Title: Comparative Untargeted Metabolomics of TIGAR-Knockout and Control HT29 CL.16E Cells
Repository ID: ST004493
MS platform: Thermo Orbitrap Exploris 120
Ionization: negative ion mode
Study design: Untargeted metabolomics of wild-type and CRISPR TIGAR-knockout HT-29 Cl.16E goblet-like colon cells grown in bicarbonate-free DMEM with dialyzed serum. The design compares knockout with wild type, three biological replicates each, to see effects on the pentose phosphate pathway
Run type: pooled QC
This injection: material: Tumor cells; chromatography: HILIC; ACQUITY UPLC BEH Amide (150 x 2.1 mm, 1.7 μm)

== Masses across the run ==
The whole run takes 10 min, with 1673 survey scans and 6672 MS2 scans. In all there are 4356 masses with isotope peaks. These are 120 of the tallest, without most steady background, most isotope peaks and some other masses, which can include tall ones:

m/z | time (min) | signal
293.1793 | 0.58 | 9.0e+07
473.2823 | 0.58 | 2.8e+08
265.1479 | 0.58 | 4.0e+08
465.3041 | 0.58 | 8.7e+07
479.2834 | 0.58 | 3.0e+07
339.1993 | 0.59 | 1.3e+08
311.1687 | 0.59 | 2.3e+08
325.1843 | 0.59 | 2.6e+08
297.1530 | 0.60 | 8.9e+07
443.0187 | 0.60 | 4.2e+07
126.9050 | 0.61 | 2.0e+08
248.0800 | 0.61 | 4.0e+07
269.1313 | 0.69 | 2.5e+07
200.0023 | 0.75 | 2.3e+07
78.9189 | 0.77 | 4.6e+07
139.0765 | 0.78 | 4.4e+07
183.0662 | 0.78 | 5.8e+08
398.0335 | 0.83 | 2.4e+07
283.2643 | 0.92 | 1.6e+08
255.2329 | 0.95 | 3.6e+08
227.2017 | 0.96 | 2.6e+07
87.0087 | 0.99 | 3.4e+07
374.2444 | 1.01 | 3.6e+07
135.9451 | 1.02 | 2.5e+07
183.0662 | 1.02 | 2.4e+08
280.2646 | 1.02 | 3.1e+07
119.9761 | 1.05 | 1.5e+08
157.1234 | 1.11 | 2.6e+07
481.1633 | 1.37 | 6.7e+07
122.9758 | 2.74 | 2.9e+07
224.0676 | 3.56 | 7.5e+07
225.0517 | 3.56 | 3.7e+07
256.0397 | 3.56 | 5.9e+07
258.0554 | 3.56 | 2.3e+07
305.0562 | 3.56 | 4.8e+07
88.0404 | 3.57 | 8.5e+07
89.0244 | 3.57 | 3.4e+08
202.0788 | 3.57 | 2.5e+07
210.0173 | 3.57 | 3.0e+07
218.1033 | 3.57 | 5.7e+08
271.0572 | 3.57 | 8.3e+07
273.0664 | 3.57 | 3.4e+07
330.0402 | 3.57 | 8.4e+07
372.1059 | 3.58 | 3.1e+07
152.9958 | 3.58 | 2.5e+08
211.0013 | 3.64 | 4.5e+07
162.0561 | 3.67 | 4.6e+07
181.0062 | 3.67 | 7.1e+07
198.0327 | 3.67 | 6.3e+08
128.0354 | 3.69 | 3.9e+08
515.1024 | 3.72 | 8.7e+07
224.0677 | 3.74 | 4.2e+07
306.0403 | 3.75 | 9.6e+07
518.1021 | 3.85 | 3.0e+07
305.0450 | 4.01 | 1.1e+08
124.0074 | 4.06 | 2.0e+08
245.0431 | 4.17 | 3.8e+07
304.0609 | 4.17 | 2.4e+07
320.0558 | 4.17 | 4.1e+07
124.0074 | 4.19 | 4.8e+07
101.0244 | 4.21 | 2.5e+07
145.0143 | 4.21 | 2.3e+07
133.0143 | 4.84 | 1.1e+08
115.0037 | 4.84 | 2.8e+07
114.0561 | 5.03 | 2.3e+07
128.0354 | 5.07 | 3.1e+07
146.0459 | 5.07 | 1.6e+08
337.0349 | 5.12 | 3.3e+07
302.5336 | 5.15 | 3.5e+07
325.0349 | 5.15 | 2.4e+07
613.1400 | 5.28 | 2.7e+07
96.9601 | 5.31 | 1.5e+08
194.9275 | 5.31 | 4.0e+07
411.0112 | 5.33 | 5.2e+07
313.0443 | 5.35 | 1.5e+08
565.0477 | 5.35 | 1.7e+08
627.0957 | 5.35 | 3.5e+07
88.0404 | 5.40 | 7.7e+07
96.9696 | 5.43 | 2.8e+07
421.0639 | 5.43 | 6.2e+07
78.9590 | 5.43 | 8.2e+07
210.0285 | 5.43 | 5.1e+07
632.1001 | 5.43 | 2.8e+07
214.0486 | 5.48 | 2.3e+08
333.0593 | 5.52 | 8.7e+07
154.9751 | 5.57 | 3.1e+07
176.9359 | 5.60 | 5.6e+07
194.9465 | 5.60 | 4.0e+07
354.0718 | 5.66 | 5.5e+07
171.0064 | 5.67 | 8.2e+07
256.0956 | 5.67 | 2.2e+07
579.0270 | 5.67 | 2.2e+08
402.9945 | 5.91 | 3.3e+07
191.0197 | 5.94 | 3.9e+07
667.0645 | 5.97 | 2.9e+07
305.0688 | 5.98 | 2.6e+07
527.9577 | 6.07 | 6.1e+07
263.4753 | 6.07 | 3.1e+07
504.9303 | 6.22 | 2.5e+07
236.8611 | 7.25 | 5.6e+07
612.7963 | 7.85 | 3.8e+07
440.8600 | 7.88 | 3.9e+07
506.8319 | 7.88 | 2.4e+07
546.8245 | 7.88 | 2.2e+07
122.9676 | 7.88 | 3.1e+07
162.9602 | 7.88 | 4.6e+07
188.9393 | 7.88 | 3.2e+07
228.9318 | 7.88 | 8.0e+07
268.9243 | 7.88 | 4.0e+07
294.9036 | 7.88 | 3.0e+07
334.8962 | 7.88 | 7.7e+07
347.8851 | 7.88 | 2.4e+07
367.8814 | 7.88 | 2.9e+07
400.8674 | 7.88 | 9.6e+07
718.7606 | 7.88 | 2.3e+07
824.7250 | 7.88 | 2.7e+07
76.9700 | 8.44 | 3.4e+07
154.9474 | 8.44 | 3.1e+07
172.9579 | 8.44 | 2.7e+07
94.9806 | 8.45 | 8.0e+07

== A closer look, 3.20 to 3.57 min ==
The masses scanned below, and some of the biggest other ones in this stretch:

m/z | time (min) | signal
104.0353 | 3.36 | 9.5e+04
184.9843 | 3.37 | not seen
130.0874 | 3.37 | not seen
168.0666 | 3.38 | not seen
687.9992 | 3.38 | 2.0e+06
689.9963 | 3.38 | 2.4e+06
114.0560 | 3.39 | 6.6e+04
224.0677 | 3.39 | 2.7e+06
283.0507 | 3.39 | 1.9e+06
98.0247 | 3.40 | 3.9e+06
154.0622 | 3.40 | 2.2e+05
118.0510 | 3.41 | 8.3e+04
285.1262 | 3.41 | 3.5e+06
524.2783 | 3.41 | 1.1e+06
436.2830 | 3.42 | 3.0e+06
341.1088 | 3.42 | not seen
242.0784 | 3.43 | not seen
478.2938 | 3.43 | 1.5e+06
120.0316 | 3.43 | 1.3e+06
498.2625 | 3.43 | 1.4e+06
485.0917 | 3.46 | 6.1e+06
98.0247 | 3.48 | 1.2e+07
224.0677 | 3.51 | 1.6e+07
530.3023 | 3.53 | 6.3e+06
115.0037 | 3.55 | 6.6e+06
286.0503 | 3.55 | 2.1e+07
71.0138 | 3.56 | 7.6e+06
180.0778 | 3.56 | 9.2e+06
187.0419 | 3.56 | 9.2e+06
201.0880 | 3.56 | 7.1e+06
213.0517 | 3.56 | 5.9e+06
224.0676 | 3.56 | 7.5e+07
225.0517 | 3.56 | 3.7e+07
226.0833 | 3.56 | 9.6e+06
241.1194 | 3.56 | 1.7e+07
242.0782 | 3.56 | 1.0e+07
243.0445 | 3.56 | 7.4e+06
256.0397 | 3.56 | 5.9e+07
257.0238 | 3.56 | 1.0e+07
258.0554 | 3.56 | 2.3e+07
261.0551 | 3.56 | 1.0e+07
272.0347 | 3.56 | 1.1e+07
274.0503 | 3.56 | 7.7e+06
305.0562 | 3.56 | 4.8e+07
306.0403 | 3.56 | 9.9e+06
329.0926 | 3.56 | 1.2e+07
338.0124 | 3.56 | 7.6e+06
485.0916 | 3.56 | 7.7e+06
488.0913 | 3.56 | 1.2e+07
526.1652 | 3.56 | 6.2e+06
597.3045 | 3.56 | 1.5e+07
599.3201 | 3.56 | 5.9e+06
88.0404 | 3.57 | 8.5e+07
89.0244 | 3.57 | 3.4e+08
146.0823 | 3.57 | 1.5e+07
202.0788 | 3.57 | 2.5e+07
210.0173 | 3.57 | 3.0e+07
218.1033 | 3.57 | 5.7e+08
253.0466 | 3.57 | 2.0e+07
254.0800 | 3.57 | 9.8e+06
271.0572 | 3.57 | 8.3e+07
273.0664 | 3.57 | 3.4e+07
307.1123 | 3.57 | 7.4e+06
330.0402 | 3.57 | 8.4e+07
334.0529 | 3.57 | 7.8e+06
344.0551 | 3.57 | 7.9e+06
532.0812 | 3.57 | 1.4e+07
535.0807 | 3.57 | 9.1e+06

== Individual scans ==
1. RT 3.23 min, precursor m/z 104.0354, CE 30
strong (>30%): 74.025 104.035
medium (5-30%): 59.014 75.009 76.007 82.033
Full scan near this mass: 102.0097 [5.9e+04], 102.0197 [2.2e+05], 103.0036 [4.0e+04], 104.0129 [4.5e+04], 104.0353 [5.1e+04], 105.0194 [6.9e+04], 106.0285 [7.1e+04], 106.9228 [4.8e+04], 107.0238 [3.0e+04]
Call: Ion C3H6NO3-, likely [M-H]- of C3H7NO3; structure open. Estimated probability 0.94.
Peak assignments: 104.035: precursor; 75.009: C2H3O3- (loss of CH3N); 74.025: C2H4NO2- (loss of CH2O); 59.014: C2H3O2- (loss of CH3NO)
Chance of each structure for C3H7NO3 [M-H]-: SERINE, NC(CO)C(=O)O: 22%; N,2-dihydroxy-N-methylacetamide, CN(O)C(=O)CO (in silico): 10%; 3-(hydroxyamino)propanoic acid, O=C(O)CCNO: 3%; not listed: 65%

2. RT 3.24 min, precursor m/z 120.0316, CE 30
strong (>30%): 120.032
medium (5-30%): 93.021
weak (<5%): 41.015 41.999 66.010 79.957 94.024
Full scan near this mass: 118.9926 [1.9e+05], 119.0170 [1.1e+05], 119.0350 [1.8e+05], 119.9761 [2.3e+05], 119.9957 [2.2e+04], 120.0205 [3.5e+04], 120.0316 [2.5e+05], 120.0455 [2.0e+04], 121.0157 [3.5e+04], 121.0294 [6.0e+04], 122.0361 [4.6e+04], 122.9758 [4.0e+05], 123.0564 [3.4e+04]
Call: The ion is C4H2N5-. Estimated probability 1.00.

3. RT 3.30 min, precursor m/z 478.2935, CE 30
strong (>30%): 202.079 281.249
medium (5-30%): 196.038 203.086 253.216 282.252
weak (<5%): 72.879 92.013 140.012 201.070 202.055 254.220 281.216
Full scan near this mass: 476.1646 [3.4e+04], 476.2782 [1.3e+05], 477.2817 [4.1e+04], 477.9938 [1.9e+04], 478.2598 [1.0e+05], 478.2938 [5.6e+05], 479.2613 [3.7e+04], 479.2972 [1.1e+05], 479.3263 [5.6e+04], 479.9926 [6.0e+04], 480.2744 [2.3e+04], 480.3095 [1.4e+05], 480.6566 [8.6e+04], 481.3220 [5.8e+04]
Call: LPE 18:1, C23H46NO7P, [M-H]-; lysophosphatidylethanolamine by its class-specific fragments.
Peak assignments: 281.249: C18H33O2-; 253.216: C16H29O2-; 196.038: C5H11NO5P-

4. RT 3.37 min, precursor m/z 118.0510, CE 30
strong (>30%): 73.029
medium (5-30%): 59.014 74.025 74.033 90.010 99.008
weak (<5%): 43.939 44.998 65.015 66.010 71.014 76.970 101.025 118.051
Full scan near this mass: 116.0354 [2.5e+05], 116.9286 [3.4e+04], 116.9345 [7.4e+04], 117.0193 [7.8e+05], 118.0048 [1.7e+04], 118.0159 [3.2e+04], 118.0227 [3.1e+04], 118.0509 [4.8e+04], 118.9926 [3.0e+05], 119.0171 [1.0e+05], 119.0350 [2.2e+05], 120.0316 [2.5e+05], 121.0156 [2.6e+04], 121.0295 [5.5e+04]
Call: The ion is C4H8NO3-. Estimated probability 1.00.
Peak assignments: 118.051: precursor; 74.025: C2H4NO2- (loss of C2H4O); 73.029: C3H5O2- (loss of CH3NO); 59.014: C2H3O2- (loss of C2H5NO)

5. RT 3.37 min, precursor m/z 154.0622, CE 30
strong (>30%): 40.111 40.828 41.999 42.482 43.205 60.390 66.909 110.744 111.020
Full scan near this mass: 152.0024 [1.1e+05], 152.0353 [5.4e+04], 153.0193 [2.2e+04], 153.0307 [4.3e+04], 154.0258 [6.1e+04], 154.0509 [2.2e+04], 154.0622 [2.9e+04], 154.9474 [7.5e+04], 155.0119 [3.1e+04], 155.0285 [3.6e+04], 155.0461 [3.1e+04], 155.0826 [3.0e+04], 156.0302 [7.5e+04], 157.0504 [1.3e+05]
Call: The ion is C6H8N3O2-. Much of the strong signal is not assigned to this ion. The spectrum may be mixed.

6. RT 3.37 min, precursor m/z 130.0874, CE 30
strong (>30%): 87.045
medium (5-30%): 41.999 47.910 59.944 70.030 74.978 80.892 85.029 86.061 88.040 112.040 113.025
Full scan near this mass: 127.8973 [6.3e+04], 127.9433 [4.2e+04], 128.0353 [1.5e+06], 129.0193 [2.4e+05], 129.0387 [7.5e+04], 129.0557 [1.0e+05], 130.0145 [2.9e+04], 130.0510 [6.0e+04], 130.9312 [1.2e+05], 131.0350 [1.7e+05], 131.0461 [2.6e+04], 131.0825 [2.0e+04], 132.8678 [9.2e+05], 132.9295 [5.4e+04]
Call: The ion is C6H12NO2-. Estimated probability 0.99.
Peak assignments: 88.040: C3H6NO2- (loss of C3H6); 87.045: C4H7O2- (loss of C2H5N); 86.061: C4H8NO- (loss of C2H4O); 85.029: C4H5O2- (loss of C2H7N); 70.030: C3H4NO- (loss of C3H8O); 41.999: CNO- (loss of C5H12O)

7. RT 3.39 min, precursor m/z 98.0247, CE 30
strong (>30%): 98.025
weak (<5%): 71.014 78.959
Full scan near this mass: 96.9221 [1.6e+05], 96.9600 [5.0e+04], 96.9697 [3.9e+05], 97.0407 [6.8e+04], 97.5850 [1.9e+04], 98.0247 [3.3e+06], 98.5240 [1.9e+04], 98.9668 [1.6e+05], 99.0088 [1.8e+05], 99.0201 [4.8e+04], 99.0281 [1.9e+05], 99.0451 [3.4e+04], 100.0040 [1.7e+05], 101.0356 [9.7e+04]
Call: The ion is C4H4NO2-. This scan alone may not settle the call.

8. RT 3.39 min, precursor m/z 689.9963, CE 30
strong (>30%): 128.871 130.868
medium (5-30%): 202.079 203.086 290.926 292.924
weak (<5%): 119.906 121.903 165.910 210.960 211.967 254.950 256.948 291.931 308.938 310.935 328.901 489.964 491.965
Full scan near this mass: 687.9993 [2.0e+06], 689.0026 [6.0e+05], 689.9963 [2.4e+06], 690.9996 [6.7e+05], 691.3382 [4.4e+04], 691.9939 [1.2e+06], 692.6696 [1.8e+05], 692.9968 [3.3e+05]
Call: Likely inorganic or metal-containing ion. Estimated probability 0.80.

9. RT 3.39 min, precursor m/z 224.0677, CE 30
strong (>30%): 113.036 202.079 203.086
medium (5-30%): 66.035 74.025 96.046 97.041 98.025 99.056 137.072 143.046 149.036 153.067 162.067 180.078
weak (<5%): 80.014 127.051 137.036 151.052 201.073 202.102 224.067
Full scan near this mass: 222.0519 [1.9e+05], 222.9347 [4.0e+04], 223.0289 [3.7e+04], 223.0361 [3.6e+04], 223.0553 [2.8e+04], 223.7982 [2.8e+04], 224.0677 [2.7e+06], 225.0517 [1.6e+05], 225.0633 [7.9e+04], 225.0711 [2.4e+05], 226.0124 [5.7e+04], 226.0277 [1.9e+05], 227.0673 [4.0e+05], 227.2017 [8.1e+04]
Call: Ion C9H10N3O4-, likely [M-H]- of C9H11N3O4; structure open. Estimated probability 0.98. Likely class: Carboxylic acids and derivatives.
Peak assignments: 224.067: precursor; 180.078: C8H10N3O2- (loss of CO2); 162.067: C8H8N3O- (loss of CH2O3); 153.067: C7H9N2O2- (loss of C2HNO2); 149.036: C7H5N2O2- (loss of C2H5NO2); 143.046: C5H7N2O3- (loss of C4H3NO); 137.072: C7H9N2O- (loss of C2HNO3); 137.036: C6H5N2O2- (loss of C3H5NO2); 127.051: C5H7N2O2- (loss of C4H3NO2); 113.036: C4H5N2O2-; 99.056: C4H7N2O-; 98.025: C4H4NO2-; 97.041: C4H5N2O-; 96.046: C5H6NO-; 80.014: C4H2NO-; 74.025: C2H4NO2-; 66.035: C4H4N-

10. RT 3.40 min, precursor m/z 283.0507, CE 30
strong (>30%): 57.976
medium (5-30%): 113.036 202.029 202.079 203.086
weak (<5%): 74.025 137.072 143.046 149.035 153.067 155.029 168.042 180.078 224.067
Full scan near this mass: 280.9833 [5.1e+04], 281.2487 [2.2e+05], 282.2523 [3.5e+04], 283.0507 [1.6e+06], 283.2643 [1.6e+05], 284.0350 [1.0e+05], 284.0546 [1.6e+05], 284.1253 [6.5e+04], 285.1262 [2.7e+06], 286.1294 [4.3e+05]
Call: Formula only (level 4): C10H12N4O4S, [M-H]-.
Peak assignments: 202.029: C6H8N3O3S- (loss of C4H3NO); 113.036: C4H5N2O2-; 57.976: CNS-

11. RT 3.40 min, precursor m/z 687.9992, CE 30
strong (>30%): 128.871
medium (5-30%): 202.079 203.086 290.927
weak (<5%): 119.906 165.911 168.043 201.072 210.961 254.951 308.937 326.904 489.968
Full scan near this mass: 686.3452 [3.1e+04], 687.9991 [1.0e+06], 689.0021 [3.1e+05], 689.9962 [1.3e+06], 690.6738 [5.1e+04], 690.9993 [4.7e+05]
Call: Likely inorganic or metal-containing ion. Estimated probability 0.80.

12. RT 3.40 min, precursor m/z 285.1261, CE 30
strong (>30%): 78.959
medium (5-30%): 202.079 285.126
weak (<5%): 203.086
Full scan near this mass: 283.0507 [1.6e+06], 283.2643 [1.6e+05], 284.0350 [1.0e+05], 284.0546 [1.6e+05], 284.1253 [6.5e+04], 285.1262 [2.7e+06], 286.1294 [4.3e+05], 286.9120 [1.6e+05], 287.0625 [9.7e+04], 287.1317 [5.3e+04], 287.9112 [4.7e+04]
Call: Ion formula probably C14H22O4P-. Estimated probability 0.64. Likely class: Organic phosphoric acids and derivatives.
Peak assignments: 285.126: precursor; 78.959: O3P-
Chance of each structure for C14H23O4P [M-H]-: (2,4-ditert-butylphenyl) dihydrogen phosphate, CC(C)(C)c1ccc(OP(=O)(O)O)c(C(C)(C)C)c1: 15%; (4-octylphenyl) dihydrogen phosphate, CCCCCCCCc1ccc(OP(=O)(O)O)cc1: 4%; not listed: 81%

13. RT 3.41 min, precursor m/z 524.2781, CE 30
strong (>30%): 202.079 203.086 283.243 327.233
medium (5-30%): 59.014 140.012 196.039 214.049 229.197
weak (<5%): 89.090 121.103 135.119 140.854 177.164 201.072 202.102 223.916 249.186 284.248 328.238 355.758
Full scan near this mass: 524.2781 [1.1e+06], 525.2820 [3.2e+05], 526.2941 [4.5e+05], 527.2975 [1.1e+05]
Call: LPE 22:6, C27H44NO7P, [M-H]-; lysophosphatidylethanolamine by its class-specific fragments.
Peak assignments: 327.233: C22H31O2-; 283.243: C21H31-; 229.197: C17H25-; 214.049: C5H13NO6P-; 196.039: C5H11NO5P-; 140.012: C2H7NO4P-; 59.014: C2H3O2-

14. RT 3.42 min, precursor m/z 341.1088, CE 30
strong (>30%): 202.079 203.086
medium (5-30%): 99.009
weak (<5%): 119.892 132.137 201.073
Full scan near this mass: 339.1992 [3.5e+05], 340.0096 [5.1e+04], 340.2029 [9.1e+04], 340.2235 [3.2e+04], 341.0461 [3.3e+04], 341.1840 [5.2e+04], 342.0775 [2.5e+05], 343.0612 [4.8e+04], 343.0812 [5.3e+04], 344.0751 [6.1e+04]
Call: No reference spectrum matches. Formula candidates: C15H22N2O3PS-, score 0.22. Low-mass fragments fit 99.009 C4H3O3-.

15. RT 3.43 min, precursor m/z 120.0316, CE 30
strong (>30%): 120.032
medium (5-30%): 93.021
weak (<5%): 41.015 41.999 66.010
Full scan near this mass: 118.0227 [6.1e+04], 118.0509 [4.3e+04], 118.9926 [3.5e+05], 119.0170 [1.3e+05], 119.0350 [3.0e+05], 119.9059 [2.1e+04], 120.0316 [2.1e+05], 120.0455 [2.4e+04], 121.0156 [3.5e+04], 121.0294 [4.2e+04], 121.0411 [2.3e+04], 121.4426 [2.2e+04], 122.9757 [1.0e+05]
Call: The ion is C4H2N5-. Estimated probability 1.00.

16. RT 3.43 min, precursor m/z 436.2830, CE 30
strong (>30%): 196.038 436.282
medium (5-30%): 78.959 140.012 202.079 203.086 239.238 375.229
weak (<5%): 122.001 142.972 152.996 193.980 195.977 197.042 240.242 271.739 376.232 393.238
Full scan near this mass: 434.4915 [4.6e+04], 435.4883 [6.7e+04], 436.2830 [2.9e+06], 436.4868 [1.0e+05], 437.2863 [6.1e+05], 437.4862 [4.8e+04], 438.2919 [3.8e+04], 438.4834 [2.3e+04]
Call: The ion is C21H43NO6P-. Estimated probability 1.00. Likely class: Glycerophospholipids.
Peak assignments: 436.282: precursor; 375.229: C19H36O5P- (loss of C2H7NO); 239.238: C16H31O-; 196.038: C5H11NO5P-; 152.996: C3H6O5P-; 140.012: C2H7NO4P-; 78.959: O3P-

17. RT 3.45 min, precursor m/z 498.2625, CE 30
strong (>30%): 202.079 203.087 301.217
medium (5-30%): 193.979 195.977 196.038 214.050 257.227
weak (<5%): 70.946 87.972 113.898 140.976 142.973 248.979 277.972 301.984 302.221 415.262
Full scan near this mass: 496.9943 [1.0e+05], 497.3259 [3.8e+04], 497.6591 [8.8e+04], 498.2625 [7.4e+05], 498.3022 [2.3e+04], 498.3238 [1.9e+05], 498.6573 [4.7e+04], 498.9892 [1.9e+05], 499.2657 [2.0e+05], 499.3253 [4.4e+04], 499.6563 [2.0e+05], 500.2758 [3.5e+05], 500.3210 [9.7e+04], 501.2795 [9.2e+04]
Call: Lipid: LPE 20:5 (C25H42NO7P, [M-H]-).
Peak assignments: 301.217: C20H29O2-; 257.227: C19H29-; 196.038: C5H11NO5P-

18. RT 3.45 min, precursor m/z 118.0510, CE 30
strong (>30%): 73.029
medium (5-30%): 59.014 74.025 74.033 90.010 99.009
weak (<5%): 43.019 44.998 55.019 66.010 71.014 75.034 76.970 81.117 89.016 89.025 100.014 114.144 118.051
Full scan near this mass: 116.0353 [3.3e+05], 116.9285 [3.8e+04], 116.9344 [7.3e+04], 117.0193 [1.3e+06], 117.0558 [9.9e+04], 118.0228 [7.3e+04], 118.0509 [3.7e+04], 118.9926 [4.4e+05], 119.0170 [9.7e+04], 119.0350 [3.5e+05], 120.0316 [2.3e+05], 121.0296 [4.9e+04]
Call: Ion C4H8NO3-, likely [M-H]- of C4H9NO3; structure open. Estimated probability 0.89. The spectrum may be mixed.
Peak assignments: 118.051: precursor; 74.025: C2H4NO2- (loss of C2H4O); 73.029: C3H5O2- (loss of CH3NO); 59.014: C2H3O2- (loss of C2H5NO)
Chance of each structure for C4H9NO3 [M-H]-: 3-amino-3-hydroxy-2-methylpropanoic acid, CC(C(=O)O)C(N)O: 9%; threonine, CC(O)C(N)C(=O)O: 5%; not listed: 86%

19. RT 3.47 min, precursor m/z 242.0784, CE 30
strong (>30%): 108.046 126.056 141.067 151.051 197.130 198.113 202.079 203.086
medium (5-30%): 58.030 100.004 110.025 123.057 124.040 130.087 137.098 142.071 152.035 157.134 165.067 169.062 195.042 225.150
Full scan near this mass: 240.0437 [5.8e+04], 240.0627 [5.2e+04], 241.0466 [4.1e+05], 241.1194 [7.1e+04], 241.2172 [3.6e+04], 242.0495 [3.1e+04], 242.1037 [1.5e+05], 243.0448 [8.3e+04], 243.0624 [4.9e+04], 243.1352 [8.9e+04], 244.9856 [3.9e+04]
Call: Ion formula probably C9H12N3O5-. Estimated probability 0.82.
Peak assignments: 195.042: C8H7N2O4- (loss of CH5NO); 169.062: C7H9N2O3- (loss of C2H3NO2); 165.067: C8H9N2O2- (loss of CH3NO3); 152.035: C7H6NO3- (loss of C2H6N2O2); 151.051: C7H7N2O2- (loss of C2H5NO3); 141.067: C6H9N2O2-; 130.087: C6H12NO2-; 126.056: C6H8NO2-; 124.040: C6H6NO2-; 123.057: C6H7N2O-; 110.025: C5H4NO2-; 108.046: C6H6NO-; 100.004: C3H2NO3-; 58.030: C2H4NO-

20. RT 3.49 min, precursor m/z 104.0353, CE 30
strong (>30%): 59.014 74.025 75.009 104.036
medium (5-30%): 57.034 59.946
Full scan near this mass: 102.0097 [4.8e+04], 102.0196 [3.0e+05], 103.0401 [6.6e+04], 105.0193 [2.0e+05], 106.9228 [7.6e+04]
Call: The ion is C3H6NO3-. Estimated probability 1.00. Likely class: Carboxylic acids and derivatives. Possibly formed in the source.
Peak assignments: 104.036: precursor; 75.009: C2H3O3- (loss of CH3N); 74.025: C2H4NO2- (loss of CH2O); 59.014: C2H3O2- (loss of CH3NO)

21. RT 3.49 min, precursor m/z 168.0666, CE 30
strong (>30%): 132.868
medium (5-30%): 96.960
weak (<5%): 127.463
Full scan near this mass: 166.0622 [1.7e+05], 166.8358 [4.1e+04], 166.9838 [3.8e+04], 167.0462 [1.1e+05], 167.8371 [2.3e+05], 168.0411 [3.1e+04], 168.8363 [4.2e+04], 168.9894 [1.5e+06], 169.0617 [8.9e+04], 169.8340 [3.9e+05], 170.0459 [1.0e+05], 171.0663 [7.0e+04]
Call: Ion formula probably C8H10NO3-. This scan alone may not settle the call. Much of the strong signal is not assigned to this ion.

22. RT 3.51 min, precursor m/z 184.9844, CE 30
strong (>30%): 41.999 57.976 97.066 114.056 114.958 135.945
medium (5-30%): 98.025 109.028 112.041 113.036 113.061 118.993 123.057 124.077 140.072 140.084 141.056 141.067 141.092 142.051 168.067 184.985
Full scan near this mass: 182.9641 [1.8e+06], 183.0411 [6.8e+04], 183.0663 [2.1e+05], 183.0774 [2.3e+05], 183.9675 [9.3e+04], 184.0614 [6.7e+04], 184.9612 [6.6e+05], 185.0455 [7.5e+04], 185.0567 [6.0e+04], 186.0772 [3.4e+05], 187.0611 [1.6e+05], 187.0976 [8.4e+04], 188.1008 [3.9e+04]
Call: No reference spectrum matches. No confident formula.

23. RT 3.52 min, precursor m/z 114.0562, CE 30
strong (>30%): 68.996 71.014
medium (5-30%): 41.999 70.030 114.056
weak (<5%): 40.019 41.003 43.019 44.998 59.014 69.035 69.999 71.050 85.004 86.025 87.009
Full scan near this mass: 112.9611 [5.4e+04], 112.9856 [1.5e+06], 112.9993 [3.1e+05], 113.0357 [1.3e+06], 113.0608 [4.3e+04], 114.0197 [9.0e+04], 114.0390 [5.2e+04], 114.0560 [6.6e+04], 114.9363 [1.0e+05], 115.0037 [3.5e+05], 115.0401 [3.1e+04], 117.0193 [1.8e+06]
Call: The ion is C5H8NO2-. The spectrum may be mixed.

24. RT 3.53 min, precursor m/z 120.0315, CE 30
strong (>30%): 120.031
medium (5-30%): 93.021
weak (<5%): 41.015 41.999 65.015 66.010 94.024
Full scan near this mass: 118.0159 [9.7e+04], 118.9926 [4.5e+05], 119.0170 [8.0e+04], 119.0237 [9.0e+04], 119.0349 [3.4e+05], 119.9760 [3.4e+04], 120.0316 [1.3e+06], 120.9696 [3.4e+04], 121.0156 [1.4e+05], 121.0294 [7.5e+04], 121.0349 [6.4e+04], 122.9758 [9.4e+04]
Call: The ion is C4H2N5-. Estimated probability 1.00.
Peak assignments: 120.031: precursor; 65.015: C3HN2- (loss of CHN3)

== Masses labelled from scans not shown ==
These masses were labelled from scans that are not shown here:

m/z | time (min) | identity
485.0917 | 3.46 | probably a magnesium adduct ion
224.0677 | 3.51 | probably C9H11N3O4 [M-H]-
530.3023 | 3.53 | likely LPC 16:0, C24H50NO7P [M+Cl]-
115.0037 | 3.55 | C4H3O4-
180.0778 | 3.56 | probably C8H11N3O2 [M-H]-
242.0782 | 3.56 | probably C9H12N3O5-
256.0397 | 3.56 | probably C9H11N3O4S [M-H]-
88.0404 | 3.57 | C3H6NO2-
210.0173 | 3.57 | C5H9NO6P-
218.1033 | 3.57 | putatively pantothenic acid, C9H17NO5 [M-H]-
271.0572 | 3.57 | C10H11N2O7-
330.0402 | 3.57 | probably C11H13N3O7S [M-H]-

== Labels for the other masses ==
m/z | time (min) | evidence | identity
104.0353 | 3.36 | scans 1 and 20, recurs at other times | probably C3H7NO3 [M-H]- (perhaps background, or a peak's tail)
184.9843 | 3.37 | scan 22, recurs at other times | not assigned (perhaps background, or a peak's tail)
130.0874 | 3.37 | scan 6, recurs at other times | C6H12NO2- (not in the survey scan, so doubtful) (perhaps background, or a peak's tail)
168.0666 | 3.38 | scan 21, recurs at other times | tentatively C8H10NO3- (the spectrum may be mixed) (not in the survey scan, so doubtful) (perhaps background, or a peak's tail)
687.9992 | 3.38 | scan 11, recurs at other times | probably an inorganic or metal-containing ion (perhaps background, or a peak's tail)
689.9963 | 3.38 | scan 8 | probably an inorganic or metal-containing ion
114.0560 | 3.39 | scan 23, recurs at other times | probably C5H8NO2- (the spectrum may be mixed) (perhaps background, or a peak's tail)
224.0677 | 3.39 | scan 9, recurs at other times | probably C9H11N3O4 [M-H]- (perhaps background, or a peak's tail)
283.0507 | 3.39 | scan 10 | probably C10H12N4O4S [M-H]-
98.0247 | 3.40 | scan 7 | probably C4H4NO2-
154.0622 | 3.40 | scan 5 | probably C6H8N3O2- (the spectrum may be mixed)
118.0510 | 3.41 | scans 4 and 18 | probably C4H9NO3 [M-H]- (the spectrum may be mixed)
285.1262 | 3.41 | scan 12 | tentatively C14H22O4P-
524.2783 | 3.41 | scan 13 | LPE 22:6, C27H44NO7P [M-H]-
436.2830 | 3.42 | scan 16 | C21H43NO6P-
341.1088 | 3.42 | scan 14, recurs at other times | not assigned (perhaps background, or a peak's tail)
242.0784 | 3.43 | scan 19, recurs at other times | tentatively C9H12N3O5- (not in the survey scan, so doubtful) (perhaps background, or a peak's tail)
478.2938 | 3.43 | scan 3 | LPE 18:1, C23H46NO7P [M-H]-
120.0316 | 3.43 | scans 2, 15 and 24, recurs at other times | C4H2N5- (perhaps background, or a peak's tail)
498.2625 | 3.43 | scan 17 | LPE 20:5, C25H42NO7P [M-H]-
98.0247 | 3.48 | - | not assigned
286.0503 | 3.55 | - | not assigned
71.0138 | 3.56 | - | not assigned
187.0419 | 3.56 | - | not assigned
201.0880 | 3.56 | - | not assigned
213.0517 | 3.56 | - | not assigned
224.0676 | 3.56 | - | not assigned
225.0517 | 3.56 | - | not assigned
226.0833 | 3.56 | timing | probably [M+HCOO]- of the molecule that gives 180.0778 (C8H11N3O2)
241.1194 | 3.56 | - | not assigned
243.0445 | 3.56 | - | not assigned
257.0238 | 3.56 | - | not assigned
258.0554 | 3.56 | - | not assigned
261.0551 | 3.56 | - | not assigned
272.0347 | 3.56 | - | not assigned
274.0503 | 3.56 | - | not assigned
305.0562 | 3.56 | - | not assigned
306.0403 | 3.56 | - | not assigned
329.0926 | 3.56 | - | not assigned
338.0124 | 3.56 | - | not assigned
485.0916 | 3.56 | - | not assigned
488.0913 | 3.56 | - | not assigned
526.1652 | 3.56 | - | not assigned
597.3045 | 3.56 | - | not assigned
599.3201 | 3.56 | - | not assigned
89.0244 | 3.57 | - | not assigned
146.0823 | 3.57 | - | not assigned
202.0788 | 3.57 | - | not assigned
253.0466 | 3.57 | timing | probably [M-H-H2O]- of the molecule that gives 271.0572 (C10H12N2O7)
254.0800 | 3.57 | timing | probably [M+Cl]- of the molecule that gives 218.1033 (putatively pantothenic acid)
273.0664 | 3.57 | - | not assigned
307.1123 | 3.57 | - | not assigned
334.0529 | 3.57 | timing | probably [M+NO3]- of the molecule that gives 271.0572 (C10H12N2O7)
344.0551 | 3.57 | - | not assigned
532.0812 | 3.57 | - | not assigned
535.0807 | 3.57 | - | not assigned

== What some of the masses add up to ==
- At 3.56 min, 2 masses probably come from one molecule, C8H11N3O2: 180.0778 [M-H]- and 226.0833 [M+HCOO]-.
- At 3.57 min, 2 masses probably come from one molecule, putatively pantothenic acid (C9H17NO5): 218.1033 [M-H]- and 254.0800 [M+Cl]-.
- At 3.57 min, 3 masses probably come from one molecule, C10H12N2O7: 271.0572 [M-H]-, 334.0529 [M+NO3]- and 253.0466 [M-H-H2O]-.